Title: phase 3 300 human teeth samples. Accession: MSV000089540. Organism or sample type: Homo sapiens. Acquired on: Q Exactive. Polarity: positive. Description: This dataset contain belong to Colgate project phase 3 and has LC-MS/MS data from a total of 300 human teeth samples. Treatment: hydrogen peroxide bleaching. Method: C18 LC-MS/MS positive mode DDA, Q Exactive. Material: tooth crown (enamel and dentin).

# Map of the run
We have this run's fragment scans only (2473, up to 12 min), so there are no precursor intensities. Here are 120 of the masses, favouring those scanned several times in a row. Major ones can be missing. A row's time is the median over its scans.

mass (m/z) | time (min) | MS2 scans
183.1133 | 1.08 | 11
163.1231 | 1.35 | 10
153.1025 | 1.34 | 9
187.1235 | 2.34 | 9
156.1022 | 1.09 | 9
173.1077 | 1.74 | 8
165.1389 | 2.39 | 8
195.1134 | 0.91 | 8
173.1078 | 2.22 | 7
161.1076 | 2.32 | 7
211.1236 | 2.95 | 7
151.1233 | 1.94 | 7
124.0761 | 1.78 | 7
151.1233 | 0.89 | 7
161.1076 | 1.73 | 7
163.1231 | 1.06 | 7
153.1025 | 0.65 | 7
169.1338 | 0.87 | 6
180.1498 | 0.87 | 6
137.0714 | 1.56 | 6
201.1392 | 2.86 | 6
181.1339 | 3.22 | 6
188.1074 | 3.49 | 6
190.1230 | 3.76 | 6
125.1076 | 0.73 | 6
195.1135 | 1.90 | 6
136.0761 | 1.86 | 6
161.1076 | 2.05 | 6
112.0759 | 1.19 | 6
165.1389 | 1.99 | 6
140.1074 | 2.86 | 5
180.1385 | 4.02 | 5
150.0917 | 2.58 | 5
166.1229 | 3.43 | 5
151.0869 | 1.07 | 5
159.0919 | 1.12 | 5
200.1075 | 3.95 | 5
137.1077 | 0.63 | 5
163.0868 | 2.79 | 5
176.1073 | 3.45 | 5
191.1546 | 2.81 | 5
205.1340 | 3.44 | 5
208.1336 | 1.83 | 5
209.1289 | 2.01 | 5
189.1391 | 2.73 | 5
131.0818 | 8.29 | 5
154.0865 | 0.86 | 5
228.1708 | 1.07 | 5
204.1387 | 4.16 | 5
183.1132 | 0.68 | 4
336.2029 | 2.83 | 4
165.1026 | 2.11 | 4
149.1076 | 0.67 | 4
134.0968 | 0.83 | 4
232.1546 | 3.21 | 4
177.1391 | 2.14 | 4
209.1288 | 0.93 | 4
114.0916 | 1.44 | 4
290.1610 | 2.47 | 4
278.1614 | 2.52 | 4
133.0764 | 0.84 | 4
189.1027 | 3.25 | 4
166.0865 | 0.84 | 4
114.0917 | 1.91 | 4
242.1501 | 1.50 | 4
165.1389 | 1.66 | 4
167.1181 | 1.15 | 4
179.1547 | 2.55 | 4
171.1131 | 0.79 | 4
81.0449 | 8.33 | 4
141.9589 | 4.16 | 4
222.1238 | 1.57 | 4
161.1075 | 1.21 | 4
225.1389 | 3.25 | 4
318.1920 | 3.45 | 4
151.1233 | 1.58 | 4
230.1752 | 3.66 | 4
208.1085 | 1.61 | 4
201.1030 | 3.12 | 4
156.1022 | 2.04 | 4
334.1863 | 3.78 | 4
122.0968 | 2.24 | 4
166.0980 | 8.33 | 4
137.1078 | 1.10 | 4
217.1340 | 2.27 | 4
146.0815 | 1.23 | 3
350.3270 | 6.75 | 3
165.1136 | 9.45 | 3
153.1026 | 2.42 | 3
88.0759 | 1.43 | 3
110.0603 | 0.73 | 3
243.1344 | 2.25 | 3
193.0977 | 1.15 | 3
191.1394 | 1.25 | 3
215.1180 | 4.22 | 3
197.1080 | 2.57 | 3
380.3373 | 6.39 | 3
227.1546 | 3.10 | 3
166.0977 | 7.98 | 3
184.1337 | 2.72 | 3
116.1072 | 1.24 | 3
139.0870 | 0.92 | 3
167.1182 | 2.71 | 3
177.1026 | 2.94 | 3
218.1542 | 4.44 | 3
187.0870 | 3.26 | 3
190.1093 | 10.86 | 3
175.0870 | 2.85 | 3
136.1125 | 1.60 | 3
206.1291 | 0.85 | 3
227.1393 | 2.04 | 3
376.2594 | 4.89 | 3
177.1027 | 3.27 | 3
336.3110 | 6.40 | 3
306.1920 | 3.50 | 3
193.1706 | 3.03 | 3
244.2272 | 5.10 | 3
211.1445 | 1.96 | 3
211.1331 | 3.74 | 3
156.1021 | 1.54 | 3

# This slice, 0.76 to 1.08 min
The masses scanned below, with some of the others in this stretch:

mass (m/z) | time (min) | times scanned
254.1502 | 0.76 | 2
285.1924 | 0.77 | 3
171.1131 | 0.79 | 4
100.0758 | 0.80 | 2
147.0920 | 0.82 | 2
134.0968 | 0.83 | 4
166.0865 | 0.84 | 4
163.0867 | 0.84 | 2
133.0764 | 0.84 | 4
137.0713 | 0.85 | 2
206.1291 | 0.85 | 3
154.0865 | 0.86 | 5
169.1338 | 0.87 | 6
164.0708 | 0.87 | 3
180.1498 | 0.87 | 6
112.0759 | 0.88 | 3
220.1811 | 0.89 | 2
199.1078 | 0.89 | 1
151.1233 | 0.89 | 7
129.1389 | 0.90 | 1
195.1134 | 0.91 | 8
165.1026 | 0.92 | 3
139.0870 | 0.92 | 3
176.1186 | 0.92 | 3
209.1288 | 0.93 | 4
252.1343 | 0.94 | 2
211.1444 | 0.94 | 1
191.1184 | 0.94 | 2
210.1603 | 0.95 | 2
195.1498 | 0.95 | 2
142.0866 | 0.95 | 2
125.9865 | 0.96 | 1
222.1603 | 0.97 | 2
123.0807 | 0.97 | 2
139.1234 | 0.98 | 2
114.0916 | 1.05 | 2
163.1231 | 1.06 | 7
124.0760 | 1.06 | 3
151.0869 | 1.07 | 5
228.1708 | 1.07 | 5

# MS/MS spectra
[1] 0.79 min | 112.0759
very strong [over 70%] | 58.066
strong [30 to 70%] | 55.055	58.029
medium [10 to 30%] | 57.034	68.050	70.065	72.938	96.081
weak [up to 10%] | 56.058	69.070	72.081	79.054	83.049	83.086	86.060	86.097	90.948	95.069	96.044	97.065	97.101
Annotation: Fragments: 70.065 C4H8N+, 68.050 C4H6N+, 58.066 C3H8N+, 58.029 C2H4NO+, 57.034 C3H5O+, 55.055 C4H7+. Ion formula C6H10NO+; adduct and structure open. Estimated probability 0.97.

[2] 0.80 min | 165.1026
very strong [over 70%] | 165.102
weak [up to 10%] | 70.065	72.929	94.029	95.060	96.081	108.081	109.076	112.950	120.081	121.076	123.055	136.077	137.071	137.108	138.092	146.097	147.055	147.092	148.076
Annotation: Ion formula C9H13N2O+; adduct and structure open. Estimated probability 0.99.

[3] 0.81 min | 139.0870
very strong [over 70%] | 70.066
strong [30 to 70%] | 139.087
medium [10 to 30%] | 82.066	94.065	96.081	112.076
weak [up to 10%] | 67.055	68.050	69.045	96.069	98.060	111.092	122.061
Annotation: Ion formula C7H11N2O+; adduct and structure open. Estimated probability 0.98.

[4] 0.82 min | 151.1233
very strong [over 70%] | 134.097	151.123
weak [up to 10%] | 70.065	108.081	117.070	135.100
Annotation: Fragment formulas: 134.097 C9H12N+, 108.081 C7H10N+, 70.065 C4H8N+. Ion formula C9H15N2+; adduct and structure open. Estimated probability 1.00.

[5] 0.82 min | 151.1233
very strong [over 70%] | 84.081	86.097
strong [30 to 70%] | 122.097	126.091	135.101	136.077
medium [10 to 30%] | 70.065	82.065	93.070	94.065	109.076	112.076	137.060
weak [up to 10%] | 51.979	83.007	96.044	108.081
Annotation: Ion formula C9H15N2+; adduct and structure open. Estimated probability 0.97.

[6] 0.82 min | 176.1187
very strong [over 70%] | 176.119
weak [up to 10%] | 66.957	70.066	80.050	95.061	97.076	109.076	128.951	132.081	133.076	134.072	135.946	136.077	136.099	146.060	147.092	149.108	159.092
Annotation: Ion formula C10H14N3+; adduct and structure open. Estimated probability 0.99.
Structure candidates for C10H13N3 [M+H]+, most likely first:
- 0.11 Simpinicline, C(=CC1CCNC1)c1cncnc1
- 0.89 something else

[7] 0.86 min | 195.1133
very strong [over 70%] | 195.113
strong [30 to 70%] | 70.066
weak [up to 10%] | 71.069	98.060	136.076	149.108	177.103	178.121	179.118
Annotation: Ion formula C10H15N2O2+; adduct and structure open. Estimated probability 0.99.

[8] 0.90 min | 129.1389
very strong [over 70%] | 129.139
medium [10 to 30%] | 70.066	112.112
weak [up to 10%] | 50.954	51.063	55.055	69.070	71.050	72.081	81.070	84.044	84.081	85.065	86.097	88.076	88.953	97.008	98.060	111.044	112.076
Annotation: Neutral losses: NH3 to 112.112, C2H7N to 84.081, C3H9N to 70.066. Ion C7H17N2+, likely [M+H]+ of C7H16N2; structure open. Estimated probability 0.87.

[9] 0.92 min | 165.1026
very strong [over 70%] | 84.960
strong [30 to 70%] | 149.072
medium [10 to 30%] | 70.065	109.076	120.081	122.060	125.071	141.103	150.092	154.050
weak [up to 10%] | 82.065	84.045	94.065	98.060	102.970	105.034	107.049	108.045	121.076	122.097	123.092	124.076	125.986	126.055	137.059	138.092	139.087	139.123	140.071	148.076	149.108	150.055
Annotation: Neutral losses: CH3NO to 120.081. Assigned product ions: 149.072 C8H9N2O+, 125.071 C6H9N2O+, 109.076 C6H9N2+. Tentative composition C9H13N2O+.

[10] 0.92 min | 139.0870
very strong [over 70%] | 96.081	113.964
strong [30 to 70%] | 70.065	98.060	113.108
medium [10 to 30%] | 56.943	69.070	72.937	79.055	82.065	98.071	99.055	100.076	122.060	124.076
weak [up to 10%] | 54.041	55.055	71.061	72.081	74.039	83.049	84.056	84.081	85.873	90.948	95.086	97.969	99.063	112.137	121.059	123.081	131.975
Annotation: Neutral losses: NH3 to 122.060, HNCO to 96.081. Assigned ions: 98.060 C5H8NO+, 96.081 C6H10N+, 70.065 C4H8N+. Tentative composition C7H11N2O+. Estimated probability 0.54.

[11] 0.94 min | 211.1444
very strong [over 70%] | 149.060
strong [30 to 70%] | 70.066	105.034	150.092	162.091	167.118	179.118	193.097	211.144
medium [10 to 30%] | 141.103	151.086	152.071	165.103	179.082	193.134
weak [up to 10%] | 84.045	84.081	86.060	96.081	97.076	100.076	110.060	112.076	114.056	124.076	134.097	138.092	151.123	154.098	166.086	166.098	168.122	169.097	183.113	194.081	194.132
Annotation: Neutral losses: H2O to 193.134, CH4O to 179.118, C2H6O to 165.103, C3H9N to 152.071. Tentative composition C11H19N2O2+. Estimated probability 0.81.

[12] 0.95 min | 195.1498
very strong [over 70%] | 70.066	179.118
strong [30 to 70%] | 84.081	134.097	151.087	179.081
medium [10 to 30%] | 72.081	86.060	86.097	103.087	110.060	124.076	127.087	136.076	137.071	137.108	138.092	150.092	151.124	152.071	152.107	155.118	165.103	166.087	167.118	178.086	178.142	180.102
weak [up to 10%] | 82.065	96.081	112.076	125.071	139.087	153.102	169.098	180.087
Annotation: Neutral losses: C2H4 to 167.118, C2H7N to 150.092, C3H9N to 136.076, C5H8 to 127.087. Fragment formulas: 179.118 C10H15N2O+, 151.087 C8H11N2O+, 134.097 C9H12N+, 70.066 C4H8N+. Tentative composition C11H19N2O+. Estimated probability 0.72.

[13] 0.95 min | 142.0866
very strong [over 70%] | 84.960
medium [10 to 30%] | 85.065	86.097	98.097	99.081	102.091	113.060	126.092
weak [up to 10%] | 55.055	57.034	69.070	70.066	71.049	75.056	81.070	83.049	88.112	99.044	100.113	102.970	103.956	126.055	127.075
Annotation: Neutral losses: HNCO to 99.081, CO2 to 98.097. Tentative composition C7H12NO2+. Estimated probability 0.72.

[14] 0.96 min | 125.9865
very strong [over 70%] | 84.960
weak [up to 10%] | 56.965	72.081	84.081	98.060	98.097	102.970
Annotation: Likely calcium adduct ion: CaC3H4NO2+. Estimated probability 0.65.

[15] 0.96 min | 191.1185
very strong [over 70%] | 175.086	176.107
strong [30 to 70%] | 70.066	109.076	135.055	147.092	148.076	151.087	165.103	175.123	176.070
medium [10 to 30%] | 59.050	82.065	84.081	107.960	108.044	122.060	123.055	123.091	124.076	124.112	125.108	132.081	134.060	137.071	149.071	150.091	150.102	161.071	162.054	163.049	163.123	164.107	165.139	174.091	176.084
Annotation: Neutral losses: HCN to 164.107, C3H6 to 149.071, C4H8 to 135.055, C5H8 to 123.055. Assigned product ions: 151.087 C8H11N2O+, 70.066 C4H8N+. Tentative composition C11H15N2O+. Estimated probability 0.72.

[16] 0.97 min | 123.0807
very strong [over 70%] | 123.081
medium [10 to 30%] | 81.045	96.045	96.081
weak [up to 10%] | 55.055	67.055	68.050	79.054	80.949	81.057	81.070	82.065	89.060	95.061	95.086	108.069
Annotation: Neutral losses: CO to 95.086, C2H2O to 81.070. Ion formula C8H11O+; adduct and structure open. A better scan would help confirm this.

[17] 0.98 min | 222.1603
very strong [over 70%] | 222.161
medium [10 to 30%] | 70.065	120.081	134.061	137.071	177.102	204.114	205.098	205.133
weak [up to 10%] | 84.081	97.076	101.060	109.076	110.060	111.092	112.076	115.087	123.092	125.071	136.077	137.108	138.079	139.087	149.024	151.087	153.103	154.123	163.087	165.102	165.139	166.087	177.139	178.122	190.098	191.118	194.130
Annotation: Neutral losses: C2H4 to 194.130, CH5N to 191.118, C2H7N to 177.102, C3H9N to 163.087. Tentative composition C12H20N3O+. A better scan would help confirm this. Estimated probability 0.81.

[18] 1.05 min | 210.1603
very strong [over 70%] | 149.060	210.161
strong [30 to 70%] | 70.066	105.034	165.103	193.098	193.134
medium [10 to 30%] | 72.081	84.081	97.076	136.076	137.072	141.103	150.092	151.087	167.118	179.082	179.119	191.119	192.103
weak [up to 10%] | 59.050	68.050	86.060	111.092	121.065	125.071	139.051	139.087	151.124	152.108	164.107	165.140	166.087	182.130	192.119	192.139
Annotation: Neutral losses: NH3 to 193.134, CH5N to 179.119, C2H7N to 165.103, C3H9N to 151.087. Ion formula C11H20N3O+; adduct and structure open. This ion alone may not settle the call. Estimated probability 0.93.

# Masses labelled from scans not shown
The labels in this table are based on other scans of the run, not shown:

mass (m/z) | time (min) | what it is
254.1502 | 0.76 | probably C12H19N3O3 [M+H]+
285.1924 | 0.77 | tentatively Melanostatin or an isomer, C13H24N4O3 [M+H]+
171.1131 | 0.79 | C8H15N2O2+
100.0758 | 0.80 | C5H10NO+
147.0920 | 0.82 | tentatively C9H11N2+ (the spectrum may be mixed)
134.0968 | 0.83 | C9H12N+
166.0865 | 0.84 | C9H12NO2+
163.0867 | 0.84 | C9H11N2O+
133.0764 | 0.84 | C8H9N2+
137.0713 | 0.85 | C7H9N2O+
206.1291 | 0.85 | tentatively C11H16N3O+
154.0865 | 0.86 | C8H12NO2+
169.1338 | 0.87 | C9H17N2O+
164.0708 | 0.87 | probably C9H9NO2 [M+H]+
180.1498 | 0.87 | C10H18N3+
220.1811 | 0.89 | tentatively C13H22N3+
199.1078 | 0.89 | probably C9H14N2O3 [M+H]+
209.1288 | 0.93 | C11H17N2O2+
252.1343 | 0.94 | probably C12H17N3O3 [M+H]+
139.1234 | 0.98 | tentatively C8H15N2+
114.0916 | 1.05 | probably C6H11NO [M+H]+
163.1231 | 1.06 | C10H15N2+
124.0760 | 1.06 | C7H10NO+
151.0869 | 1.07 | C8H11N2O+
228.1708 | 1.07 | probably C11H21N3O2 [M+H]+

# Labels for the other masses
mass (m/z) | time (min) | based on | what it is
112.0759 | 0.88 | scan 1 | C6H10NO+
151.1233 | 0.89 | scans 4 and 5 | C9H15N2+
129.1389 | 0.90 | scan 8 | probably C7H16N2 [M+H]+
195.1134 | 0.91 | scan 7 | C10H15N2O2+
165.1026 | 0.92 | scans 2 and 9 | C9H13N2O+
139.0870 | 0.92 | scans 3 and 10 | C7H11N2O+
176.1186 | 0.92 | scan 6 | C10H14N3+
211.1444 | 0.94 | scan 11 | tentatively C11H19N2O2+
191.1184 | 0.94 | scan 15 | tentatively C11H15N2O+
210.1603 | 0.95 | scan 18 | probably C11H20N3O+
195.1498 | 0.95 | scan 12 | tentatively C11H19N2O+
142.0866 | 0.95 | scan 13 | tentatively C7H12NO2+
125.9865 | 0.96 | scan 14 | probably a calcium adduct ion
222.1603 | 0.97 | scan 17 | tentatively C12H20N3O+
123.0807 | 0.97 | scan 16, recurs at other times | probably C8H11O+ (perhaps background, or a peak's tail)